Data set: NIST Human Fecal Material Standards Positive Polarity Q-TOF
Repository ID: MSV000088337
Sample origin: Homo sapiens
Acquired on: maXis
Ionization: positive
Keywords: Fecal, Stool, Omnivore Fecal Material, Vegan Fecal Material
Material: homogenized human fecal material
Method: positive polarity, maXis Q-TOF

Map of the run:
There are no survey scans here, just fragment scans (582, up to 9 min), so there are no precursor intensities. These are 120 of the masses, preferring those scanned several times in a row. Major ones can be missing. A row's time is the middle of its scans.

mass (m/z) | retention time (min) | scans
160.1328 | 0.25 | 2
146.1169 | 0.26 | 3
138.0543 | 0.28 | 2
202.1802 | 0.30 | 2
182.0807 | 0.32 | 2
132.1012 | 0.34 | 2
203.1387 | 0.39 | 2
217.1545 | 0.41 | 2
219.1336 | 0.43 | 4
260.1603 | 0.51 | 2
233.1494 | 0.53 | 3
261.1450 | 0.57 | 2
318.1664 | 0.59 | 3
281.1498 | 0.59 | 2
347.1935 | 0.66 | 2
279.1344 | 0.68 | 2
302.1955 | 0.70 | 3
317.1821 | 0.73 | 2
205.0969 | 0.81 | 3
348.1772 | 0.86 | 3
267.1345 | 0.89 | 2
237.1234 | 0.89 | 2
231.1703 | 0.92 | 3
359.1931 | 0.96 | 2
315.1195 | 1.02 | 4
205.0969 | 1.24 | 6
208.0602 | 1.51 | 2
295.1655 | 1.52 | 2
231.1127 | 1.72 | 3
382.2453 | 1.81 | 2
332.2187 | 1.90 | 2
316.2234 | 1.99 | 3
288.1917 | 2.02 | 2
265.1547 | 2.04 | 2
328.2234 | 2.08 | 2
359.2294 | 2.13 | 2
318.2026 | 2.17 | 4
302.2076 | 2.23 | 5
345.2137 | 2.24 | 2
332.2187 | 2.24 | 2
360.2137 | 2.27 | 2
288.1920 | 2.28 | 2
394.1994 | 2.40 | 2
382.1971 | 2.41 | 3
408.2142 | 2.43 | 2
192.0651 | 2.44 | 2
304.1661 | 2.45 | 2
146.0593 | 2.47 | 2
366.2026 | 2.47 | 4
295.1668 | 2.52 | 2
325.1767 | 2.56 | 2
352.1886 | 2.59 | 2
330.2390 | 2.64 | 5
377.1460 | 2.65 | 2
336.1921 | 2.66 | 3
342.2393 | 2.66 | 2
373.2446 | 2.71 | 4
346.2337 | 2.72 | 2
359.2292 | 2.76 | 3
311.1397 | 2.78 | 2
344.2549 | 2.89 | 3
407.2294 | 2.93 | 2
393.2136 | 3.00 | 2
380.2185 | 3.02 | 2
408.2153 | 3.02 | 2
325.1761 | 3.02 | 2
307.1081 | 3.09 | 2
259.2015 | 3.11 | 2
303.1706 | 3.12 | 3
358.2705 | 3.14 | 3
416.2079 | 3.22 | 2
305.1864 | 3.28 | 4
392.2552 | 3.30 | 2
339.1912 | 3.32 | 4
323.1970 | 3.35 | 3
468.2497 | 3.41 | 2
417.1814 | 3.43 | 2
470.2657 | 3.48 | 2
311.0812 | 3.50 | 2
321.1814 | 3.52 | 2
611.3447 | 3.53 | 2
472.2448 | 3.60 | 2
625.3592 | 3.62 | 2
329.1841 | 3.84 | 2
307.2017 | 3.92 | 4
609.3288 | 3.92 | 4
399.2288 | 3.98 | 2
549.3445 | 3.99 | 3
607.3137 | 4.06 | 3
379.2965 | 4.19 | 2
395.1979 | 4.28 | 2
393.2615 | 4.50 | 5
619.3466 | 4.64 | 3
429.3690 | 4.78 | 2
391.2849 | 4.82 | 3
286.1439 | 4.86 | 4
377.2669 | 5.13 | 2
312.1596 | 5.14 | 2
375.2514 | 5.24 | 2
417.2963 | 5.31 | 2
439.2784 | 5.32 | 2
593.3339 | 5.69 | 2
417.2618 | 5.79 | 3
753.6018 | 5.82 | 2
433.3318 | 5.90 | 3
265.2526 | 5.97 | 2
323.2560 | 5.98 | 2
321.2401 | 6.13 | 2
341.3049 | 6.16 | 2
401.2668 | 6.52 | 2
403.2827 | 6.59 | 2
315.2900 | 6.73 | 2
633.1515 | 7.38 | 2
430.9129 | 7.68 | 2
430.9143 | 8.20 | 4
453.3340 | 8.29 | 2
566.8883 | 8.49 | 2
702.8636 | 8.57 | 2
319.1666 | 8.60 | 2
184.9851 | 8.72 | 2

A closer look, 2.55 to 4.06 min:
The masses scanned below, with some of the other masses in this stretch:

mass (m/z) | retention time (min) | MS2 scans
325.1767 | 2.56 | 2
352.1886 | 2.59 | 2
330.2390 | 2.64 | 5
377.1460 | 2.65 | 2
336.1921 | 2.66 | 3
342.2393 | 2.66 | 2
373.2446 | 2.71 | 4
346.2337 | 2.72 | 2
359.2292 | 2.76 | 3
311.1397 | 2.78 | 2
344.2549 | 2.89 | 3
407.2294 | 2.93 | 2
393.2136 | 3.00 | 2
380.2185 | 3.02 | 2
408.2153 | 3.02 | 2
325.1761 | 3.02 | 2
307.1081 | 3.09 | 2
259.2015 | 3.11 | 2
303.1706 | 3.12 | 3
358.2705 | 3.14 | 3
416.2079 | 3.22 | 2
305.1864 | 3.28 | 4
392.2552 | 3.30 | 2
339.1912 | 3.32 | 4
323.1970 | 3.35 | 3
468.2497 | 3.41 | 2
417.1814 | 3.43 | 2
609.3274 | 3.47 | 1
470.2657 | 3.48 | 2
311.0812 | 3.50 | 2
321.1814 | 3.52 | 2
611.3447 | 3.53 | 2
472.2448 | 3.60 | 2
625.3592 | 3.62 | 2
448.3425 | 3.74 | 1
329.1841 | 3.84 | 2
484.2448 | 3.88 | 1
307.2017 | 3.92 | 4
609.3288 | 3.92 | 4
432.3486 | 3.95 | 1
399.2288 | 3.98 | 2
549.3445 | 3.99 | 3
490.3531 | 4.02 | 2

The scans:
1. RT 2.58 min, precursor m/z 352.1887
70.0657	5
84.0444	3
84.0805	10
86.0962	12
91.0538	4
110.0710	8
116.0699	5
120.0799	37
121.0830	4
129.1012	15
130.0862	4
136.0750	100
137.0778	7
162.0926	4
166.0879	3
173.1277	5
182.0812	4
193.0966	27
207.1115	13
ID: C17H26N3O5+; most likely C17H25N3O5 as [M+H]+. No structure assigned. (p = 0.96).
Peaks:
  207.1115 C11H15N2O2+
  193.0966 C10H13N2O2+
  182.0812 C9H12NO3+
  173.1277 C8H17N2O2+
  136.0750 C8H10NO+
  129.1012 C6H13N2O+
  116.0699 C5H10NO2+
  110.0710 C5H8N3+
  86.0962 C5H12N+
  84.0805 C5H10N+
  70.0657 C4H8N+
Candidates for C17H25N3O5 [M+H]+, with the chance of each:
  Gly-Tyr-Leu, CC(C)CC(NC(=O)C(Cc1ccc(O)cc1)NC(=O)CN)C(=O)O, p=7%
  Gly-Leu-Tyr, CC(C)CC(NC(=O)CN)C(=O)NC(Cc1ccc(O)cc1)C(=O)O, p=4%
  none of these, p=89%

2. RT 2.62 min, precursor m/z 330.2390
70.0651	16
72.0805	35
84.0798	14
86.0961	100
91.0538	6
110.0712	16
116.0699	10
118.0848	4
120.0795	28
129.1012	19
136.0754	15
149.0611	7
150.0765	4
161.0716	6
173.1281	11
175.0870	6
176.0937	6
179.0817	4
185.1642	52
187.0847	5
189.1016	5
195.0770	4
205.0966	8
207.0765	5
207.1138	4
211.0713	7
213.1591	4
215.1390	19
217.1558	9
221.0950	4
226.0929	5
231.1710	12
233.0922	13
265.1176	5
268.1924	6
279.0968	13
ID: C16H32N3O4+; most likely C16H31N3O4 as [M+H]+. No structure assigned. (p = 0.91).
Peaks:
  231.1710 C11H23N2O3+
  215.1390 C10H19N2O3+
  213.1591 C11H21N2O2+
  185.1642 C10H21N2O+
  179.0817 C9H11N2O2+
  175.0870 C10H11N2O+
  173.1281 C8H17N2O2+
  150.0765 C5H12NO4+
  136.0754 C8H10NO+
  129.1012 C6H13N2O+
  118.0848 C5H12NO2+
  116.0699 C5H10NO2+
  110.0712 C5H8N3+
  91.0538 C7H7+
  86.0961 C5H12N+
  84.0798 C5H10N+
  72.0805 C4H10N+
  70.0651 C4H8N+
Candidates for C16H31N3O4 [M+H]+, with the chance of each:
  Leu-Val-Val, CC(C)CC(N)C(=O)NC(C(=O)NC(C(=O)O)C(C)C)C(C)C, p=7%
  Ile-Val-Val, CCC(C)C(N)C(=O)NC(C(=O)NC(C(=O)O)C(C)C)C(C)C, p=5%
  Val-Leu-Val, CC(C)CC(NC(=O)C(N)C(C)C)C(=O)NC(C(=O)O)C(C)C, p=5%
  none of these, p=83%

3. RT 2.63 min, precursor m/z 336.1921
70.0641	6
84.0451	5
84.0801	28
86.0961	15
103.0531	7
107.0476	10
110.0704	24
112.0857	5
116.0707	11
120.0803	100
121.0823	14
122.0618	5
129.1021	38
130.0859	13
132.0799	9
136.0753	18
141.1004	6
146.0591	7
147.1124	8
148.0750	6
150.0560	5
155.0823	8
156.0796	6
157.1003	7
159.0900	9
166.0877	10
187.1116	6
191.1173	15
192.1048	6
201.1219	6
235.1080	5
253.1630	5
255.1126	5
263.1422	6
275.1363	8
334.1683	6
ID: C17H26N3O4+; most likely C17H25N3O4 as [M+H]+. No structure assigned. (p = 0.95).
Peaks:
  275.1363 C15H19N2O3+
  255.1126 C15H15N2O2+
  235.1080 C12H15N2O3+
  201.1219 C9H17N2O3+
  191.1173 C11H15N2O+
  187.1116 C13H15O+
  159.0900 C10H11N2+
  157.1003 C12H13+
  156.0796 C11H10N+
  148.0750 C9H10NO+
  147.1124 C6H15N2O2+
  146.0591 C9H8NO+
  136.0753 C8H10NO+
  132.0799 C9H10N+
  130.0859 C6H12NO2+
  129.1021 C6H13N2O+
  116.0707 C5H10NO2+
  112.0857 C5H10N3+
  110.0704 C5H8N3+
  103.0531 C8H7+
  86.0961 C5H12N+
  84.0801 C5H10N+
  84.0451 C4H6NO+
  70.0641 C4H8N+

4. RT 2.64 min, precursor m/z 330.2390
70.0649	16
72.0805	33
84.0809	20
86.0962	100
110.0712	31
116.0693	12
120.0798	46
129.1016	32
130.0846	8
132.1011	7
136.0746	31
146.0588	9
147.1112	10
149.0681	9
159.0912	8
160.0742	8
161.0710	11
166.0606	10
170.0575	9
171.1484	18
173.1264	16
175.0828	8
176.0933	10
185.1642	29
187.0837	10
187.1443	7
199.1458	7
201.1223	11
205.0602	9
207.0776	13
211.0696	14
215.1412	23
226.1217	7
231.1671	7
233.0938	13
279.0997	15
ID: C16H32N3O4+; most likely C16H31N3O4 as [M+H]+. No structure assigned. (p = 0.96).
Peaks:
  215.1412 C15H19O+
  201.1223 C9H17N2O3+
  199.1458 C15H19+
  187.1443 C9H19N2O2+
  185.1642 C10H21N2O+
  173.1264 C8H17N2O2+
  171.1484 C9H19N2O+
  166.0606 C7H8N3O2+
  161.0710 C9H9N2O+
  160.0742 C10H10NO+
  159.0912 C10H11N2+
  147.1112 C6H15N2O2+
  146.0588 C9H8NO+
  136.0746 C8H10NO+
  132.1011 C6H14NO2+
  130.0846 C6H12NO2+
  129.1016 C6H13N2O+
  116.0693 C5H10NO2+
  110.0712 C5H8N3+
  86.0962 C5H12N+
  84.0809 C5H10N+
  72.0805 C4H10N+
  70.0649 C4H8N+

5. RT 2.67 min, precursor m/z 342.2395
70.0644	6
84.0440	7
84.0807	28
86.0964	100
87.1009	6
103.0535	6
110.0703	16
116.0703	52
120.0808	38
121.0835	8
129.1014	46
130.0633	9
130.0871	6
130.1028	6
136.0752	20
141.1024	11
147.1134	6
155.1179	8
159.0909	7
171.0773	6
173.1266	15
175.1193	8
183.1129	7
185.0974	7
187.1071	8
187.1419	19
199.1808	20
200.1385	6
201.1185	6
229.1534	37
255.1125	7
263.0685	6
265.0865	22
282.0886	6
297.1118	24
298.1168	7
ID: C17H32N3O4+; most likely C17H31N3O4 as [M+H]+. No structure assigned. (p = 0.97).
Peaks:
  229.1534 C11H21N2O3+
  200.1385 C9H18N3O2+
  199.1808 C11H23N2O+
  187.1419 C9H19N2O2+
  187.1071 C8H15N2O3+
  183.1129 C9H15N2O2+
  173.1266 C8H17N2O2+
  159.0909 C10H11N2+
  155.1179 C8H15N2O+
  141.1024 C7H13N2O+
  136.0752 C8H10NO+
  129.1014 C6H13N2O+
  116.0703 C5H10NO2+
  110.0703 C5H8N3+
  103.0535 C8H7+
  86.0964 C5H12N+
  84.0807 C5H10N+
  84.0440 C4H6NO+
  70.0644 C4H8N+

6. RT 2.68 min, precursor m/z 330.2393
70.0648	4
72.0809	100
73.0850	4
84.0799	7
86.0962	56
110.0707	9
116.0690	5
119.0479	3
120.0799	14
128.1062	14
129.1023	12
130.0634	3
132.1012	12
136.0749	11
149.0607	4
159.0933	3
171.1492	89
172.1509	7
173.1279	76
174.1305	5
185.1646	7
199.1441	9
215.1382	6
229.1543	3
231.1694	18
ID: C16H32N3O4+; most likely C16H31N3O4 as [M+H]+. No structure assigned. (p = 0.98).
Peaks:
  231.1694 C11H23N2O3+
  215.1382 C10H19N2O3+
  199.1441 C10H19N2O2+
  185.1646 C10H21N2O+
  173.1279 C8H17N2O2+
  171.1492 C9H19N2O+
  136.0749 C8H10NO+
  132.1012 C6H14NO2+
  129.1023 C6H13N2O+
  128.1062 C7H14NO+
  116.0690 C5H10NO2+
  110.0707 C5H8N3+
  86.0962 C5H12N+
  84.0799 C5H10N+
  72.0809 C4H10N+
  70.0648 C4H8N+

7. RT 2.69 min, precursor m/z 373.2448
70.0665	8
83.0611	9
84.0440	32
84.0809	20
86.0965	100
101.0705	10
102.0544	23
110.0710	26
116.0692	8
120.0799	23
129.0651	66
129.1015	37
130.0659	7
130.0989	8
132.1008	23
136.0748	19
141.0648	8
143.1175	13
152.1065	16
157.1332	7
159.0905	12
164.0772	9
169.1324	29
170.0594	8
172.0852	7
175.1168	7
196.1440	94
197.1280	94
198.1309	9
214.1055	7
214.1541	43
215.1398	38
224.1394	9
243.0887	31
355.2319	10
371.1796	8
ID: C17H33N4O5+; most likely C17H32N4O5 as [M+H]+. No structure assigned. (p = 0.99).
Peaks:
  355.2319 C17H31N4O4+
  224.1394 C11H18N3O2+
  214.1541 C10H20N3O2+
  214.1055 C10H16NO4+
  197.1280 C10H17N2O2+
  196.1440 C10H18N3O+
  172.0852 C10H10N3+
  170.0594 C11H8NO+
  169.1324 C9H17N2O+
  159.0905 C10H11N2+
  157.1332 C8H17N2O+
  152.1065 C9H14NO+
  143.1175 C7H15N2O+
  141.0648 C6H9N2O2+
  136.0748 C8H10NO+
  132.1008 C6H14NO2+
  129.1015 C6H13N2O+
  129.0651 C5H9N2O2+
  116.0692 C5H10NO2+
  110.0710 C5H8N3+
  102.0544 C4H8NO2+
  101.0705 C4H9N2O+
  86.0965 C5H12N+
  84.0809 C5H10N+
  84.0440 C4H6NO+
  83.0611 C4H7N2+

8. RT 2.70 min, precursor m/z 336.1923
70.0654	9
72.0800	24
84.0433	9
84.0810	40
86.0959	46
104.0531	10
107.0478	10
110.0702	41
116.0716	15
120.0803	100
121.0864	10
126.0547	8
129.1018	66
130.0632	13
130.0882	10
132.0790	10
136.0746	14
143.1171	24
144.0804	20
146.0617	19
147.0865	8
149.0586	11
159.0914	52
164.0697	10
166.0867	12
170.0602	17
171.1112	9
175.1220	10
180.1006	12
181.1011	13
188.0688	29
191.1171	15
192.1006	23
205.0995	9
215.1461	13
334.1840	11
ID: C17H26N3O4+; most likely C17H25N3O4 as [M+H]+. No structure assigned. (p = 0.94).
Peaks:
  205.0995 C16H13+
  192.1006 C11H14NO2+
  191.1171 C11H15N2O+
  188.0688 C11H10NO2+
  181.1011 C14H13+
  180.1006 C10H14NO2+
  175.1220 C11H15N2+
  171.1112 C8H15N2O2+
  170.0602 C11H8NO+
  166.0867 C9H12NO2+
  164.0697 C9H10NO2+
  159.0914 C10H11N2+
  149.0586 C9H9O2+
  144.0804 C10H10N+
  143.1171 C7H15N2O+
  136.0746 C8H10NO+
  132.0790 C9H10N+
  129.1018 C6H13N2O+
  126.0547 C6H8NO2+
  110.0702 C5H8N3+
  107.0478 C7H7O+
  86.0959 C5H12N+
  84.0810 C5H10N+
  84.0433 C4H6NO+
  72.0800 C4H10N+
  70.0654 C4H8N+

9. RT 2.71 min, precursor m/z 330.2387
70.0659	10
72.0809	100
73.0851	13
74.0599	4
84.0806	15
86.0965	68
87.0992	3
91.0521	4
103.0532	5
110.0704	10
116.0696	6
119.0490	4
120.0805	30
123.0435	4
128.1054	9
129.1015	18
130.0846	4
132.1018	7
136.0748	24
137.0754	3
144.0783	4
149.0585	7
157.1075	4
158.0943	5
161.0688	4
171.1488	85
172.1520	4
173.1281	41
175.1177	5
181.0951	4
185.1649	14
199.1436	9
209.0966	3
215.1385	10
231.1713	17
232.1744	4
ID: C16H32N3O4+; most likely C16H31N3O4 as [M+H]+. No structure assigned. (p = 0.97).
Peaks:
  231.1713 C14H21N3+•
  215.1385 C10H19N2O3+
  199.1436 C10H19N2O2+
  185.1649 C10H21N2O+
  181.0951 C9H13N2O2+
  173.1281 C8H17N2O2+
  171.1488 C9H19N2O+
  149.0585 C9H9O2+
  136.0748 C8H10NO+
  132.1018 C6H14NO2+
  130.0846 C6H12NO2+
  129.1015 C6H13N2O+
  128.1054 C7H14NO+
  119.0490 C8H7O+
  116.0696 C5H10NO2+
  110.0704 C5H8N3+
  103.0532 C8H7+
  86.0965 C5H12N+
  84.0806 C5H10N+
  74.0599 C3H8NO+
  72.0809 C4H10N+
  70.0659 C4H8N+

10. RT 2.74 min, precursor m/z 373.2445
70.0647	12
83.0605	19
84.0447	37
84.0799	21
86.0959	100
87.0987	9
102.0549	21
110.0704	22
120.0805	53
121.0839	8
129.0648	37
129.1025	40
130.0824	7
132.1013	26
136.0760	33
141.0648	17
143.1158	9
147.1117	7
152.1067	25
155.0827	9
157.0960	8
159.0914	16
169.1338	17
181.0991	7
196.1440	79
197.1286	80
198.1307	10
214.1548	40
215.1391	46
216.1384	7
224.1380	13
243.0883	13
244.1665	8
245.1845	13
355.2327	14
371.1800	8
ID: C17H33N4O5+; most likely C17H32N4O5 as [M+H]+. No structure assigned. (p = 0.98).
Peaks:
  355.2327 C17H31N4O4+
  245.1845 C12H25N2O3+
  224.1380 C11H18N3O2+
  216.1384 C14H18NO+
  215.1391 C10H19N2O3+
  214.1548 C10H20N3O2+
  197.1286 C10H17N2O2+
  196.1440 C10H18N3O+
  181.0991 C14H13+
  169.1338 C9H17N2O+
  159.0914 C10H11N2+
  157.0960 C7H13N2O2+
  152.1067 C9H14NO+
  147.1117 C6H15N2O2+
  141.0648 C6H9N2O2+
  136.0760 C8H10NO+
  132.1013 C6H14NO2+
  129.1025 C6H13N2O+
  129.0648 C5H9N2O2+
  110.0704 C5H8N3+
  102.0549 C4H8NO2+
  86.0959 C5H12N+
  84.0799 C5H10N+
  84.0447 C4H6NO+
  83.0605 C4H7N2+
  70.0647 C4H8N+

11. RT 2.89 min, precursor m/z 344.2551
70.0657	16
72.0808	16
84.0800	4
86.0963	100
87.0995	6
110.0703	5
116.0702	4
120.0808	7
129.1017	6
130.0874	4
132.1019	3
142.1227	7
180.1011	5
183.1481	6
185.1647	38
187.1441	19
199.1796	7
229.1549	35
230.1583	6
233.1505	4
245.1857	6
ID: C17H34N3O4+; most likely C17H33N3O4 as [M+H]+. No structure assigned. (p = 0.97).
Peaks:
  245.1857 C12H25N2O3+
  229.1549 C11H21N2O3+
  199.1796 C11H23N2O+
  187.1441 C9H19N2O2+
  185.1647 C10H21N2O+
  183.1481 C10H19N2O+
  180.1011 C10H14NO2+
  142.1227 C8H16NO+
  129.1017 C6H13N2O+
  116.0702 C5H10NO2+
  110.0703 C5H8N3+
  86.0963 C5H12N+
  84.0800 C5H10N+
  72.0808 C4H10N+
  70.0657 C4H8N+

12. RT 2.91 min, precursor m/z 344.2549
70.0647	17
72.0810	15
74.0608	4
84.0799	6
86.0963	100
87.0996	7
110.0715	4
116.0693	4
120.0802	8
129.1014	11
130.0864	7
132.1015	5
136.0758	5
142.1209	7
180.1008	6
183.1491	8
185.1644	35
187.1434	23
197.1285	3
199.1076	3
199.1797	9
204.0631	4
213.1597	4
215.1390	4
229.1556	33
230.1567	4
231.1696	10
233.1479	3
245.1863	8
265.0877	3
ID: C17H34N3O4+; most likely C17H33N3O4 as [M+H]+. No structure assigned. (p = 0.96).
Peaks:
  245.1863 C12H25N2O3+
  231.1696 C11H23N2O3+
  229.1556 C14H19N3+•
  199.1797 C11H23N2O+
  187.1434 C9H19N2O2+
  185.1644 C10H21N2O+
  183.1491 C10H19N2O+
  180.1008 C10H14NO2+
  142.1209 C8H16NO+
  136.0758 C8H10NO+
  132.1015 C6H14NO2+
  130.0864 C6H12NO2+
  129.1014 C6H13N2O+
  116.0693 C5H10NO2+
  110.0715 C5H8N3+
  86.0963 C5H12N+
  84.0799 C5H10N+
  74.0608 C3H8NO+
  72.0810 C4H10N+
  70.0647 C4H8N+

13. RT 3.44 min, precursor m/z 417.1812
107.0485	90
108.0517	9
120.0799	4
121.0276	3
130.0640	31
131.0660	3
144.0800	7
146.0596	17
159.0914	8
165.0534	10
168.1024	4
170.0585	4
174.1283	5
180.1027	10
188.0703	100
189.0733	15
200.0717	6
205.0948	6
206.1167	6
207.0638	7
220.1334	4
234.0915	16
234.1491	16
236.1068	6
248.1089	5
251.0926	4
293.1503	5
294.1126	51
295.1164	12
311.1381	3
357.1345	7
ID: C25H25N2O4+; most likely C25H24N2O4 as [M+H]+. No structure assigned. (p = 0.97).
Peaks:
  294.1126 C18H16NO3+
  236.1068 C16H14NO+
  234.0915 C16H12NO+
  207.0638 C11H11O4+
  206.1167 C12H16NO2+
  205.0948 C11H13N2O2+
  188.0703 C11H10NO2+
  170.0585 C11H8NO+
  165.0534 C9H9O3+
  159.0914 C10H11N2+
  146.0596 C9H8NO+
  144.0800 C10H10N+
  130.0640 C9H8N+
  107.0485 C7H7O+

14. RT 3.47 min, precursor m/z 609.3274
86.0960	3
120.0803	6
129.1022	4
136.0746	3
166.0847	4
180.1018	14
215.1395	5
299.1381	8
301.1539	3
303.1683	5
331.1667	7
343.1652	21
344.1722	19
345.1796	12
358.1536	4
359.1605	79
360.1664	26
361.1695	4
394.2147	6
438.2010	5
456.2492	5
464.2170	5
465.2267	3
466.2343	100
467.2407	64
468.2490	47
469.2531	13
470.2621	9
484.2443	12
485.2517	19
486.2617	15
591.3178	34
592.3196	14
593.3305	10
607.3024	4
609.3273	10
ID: C33H45N4O7+; most likely C33H44N4O7 as [M+H]+. No structure assigned. (p = 0.99).
Peaks:
  609.3273 precursor
  591.3178 C33H43N4O6+
  486.2617 C31H36NO4+
  485.2517 C28H37O7+
  470.2621 C26H36N3O5+
  467.2407 C28H35O6+
  438.2010 C24H28N3O5+
  345.1796 C19H25N2O4+
  343.1652 C19H23N2O4+
  331.1667 C23H23O2+
  303.1683 C17H23N2O3+
  299.1381 C17H19N2O3+
  215.1395 C10H19N2O3+
  180.1018 C10H14NO2+
  166.0847 C9H12NO2+

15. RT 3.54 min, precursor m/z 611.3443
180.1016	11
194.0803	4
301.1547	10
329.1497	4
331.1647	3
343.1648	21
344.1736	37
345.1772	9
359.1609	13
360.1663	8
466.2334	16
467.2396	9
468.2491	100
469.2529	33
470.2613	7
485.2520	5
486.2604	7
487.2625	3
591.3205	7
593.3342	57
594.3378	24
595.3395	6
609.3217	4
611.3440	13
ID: C33H47N4O7+; most likely C33H46N4O7 as [M+H]+. No structure assigned. (p = 0.98).
Peaks:
  611.3440 precursor
  593.3342 C33H45N4O6+
  485.2520 C28H37O7+
  470.2613 C26H36N3O5+
  467.2396 C28H35O6+
  344.1736 C22H22N3O+
  343.1648 C19H23N2O4+
  301.1547 C17H21N2O3+
  180.1016 C10H14NO2+
Candidates for C33H46N4O7 [M+H]+, with the chance of each:
  CCC1C(C=C2NC(Cc3[nH]c(CC4NC(=O)C(C(C)O)=C4C)c(C)c3CCC(=O)O)=C(CCC(=O)O)C2C)NC(=O)C1C, p=6%
  CC=C1C(O)NC(Cc2[nH]c(C=c3[nH]c(=C(O)C4NC(=O)C(C)C4CC)c(C)c3CCC(=O)O)c(CCC(=O)O)c2C)C1C, p=6%
  none of these, p=88%

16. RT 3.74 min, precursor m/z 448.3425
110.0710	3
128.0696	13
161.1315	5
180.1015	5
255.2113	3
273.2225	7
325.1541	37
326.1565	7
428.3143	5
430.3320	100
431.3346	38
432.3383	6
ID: The ion is C27H46NO4+. (p = 0.96).
Peaks:
  430.3320 C27H44NO3+
  180.1015 C10H14NO2+
  161.1315 C12H17+
  128.0696 C6H10NO2+

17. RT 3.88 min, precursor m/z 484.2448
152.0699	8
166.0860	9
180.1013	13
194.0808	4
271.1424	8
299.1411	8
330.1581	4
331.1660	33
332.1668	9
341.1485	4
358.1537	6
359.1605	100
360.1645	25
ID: The ion is C26H34N3O6+. (p = 0.98).
Peaks:
  271.1424 C16H19N2O2+
  180.1013 C10H14NO2+
  166.0860 C9H12NO2+
  152.0699 C8H10NO2+

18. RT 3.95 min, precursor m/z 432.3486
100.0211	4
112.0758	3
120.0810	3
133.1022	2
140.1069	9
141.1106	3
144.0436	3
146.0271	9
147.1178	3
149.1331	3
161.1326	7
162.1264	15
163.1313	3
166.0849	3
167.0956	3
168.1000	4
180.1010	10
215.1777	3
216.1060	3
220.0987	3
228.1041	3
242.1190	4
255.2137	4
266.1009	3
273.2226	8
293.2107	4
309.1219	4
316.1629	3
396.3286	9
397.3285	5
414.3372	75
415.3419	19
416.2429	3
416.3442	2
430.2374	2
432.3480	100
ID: C27H46NO3+; most likely C27H45NO3 as [M+H]+. No structure assigned. (p = 0.90).
Peaks:
  432.3480 precursor
  414.3372 C27H44NO2+
  293.2107 C18H29O3+
  180.1010 C10H14NO2+
  168.1000 C9H14NO2+
  166.0849 C9H12NO2+
  162.1264 C11H16N+
  161.1326 C12H17+
  144.0436 C9H6NO+
  140.1069 C8H14NO+
  112.0758 C6H10NO+

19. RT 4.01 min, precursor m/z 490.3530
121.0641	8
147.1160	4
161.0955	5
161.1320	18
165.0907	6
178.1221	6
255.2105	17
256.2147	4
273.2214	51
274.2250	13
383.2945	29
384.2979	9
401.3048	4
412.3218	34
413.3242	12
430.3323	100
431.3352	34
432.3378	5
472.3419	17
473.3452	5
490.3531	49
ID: The ion is C29H48NO5+. (p = 1.00).
Peaks:
  490.3531 precursor
  472.3419 C29H46NO4+
  430.3323 C27H44NO3+
  412.3218 C27H42NO2+
  383.2945 C26H39O2+
  273.2214 C19H29O+
  255.2105 C19H27+
  178.1221 C11H16NO+
  165.0907 C10H13O2+
  161.1320 C12H17+
  161.0955 C11H13O+
  147.1160 C11H15+
  121.0641 C8H9O+

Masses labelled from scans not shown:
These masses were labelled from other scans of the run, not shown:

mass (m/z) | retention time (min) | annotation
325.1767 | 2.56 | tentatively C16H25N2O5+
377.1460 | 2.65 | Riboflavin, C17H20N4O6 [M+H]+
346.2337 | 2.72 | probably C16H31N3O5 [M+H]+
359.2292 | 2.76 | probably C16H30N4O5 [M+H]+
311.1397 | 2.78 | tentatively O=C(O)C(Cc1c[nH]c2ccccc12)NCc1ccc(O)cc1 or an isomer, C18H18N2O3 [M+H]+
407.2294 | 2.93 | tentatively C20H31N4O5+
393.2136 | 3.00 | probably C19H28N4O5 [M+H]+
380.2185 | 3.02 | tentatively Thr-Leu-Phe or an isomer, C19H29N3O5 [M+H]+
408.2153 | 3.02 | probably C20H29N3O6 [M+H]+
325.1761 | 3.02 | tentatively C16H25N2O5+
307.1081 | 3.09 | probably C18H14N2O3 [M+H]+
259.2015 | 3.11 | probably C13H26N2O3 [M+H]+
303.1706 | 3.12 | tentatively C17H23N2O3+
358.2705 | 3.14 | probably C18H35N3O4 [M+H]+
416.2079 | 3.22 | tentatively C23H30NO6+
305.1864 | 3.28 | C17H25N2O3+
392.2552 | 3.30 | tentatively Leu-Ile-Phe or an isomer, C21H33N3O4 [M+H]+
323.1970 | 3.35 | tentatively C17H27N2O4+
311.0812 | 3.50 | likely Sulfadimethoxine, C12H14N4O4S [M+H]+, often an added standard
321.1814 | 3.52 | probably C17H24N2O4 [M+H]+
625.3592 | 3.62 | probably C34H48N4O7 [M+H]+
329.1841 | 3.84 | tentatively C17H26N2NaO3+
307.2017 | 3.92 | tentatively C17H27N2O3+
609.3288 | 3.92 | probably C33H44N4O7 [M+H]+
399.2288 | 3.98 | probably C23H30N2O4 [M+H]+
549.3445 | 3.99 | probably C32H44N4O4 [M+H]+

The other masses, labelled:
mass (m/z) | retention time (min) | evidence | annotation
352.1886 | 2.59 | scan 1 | probably C17H25N3O5 [M+H]+
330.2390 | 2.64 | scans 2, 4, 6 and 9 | probably C16H31N3O4 [M+H]+
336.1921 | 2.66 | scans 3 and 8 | probably C17H25N3O4 [M+H]+
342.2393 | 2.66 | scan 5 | probably C17H31N3O4 [M+H]+
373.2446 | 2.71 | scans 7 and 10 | probably C17H32N4O5 [M+H]+
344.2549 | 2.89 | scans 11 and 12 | probably C17H33N3O4 [M+H]+
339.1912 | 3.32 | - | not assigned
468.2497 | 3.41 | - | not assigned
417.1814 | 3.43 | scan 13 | probably C25H24N2O4 [M+H]+
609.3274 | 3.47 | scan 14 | probably C33H44N4O7 [M+H]+
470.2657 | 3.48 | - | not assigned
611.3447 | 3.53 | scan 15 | probably C33H46N4O7 [M+H]+
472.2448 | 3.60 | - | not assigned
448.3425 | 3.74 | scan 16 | C27H46NO4+
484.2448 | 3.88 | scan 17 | C26H34N3O6+
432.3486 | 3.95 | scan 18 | probably C27H45NO3 [M+H]+
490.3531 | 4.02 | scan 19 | C29H48NO5+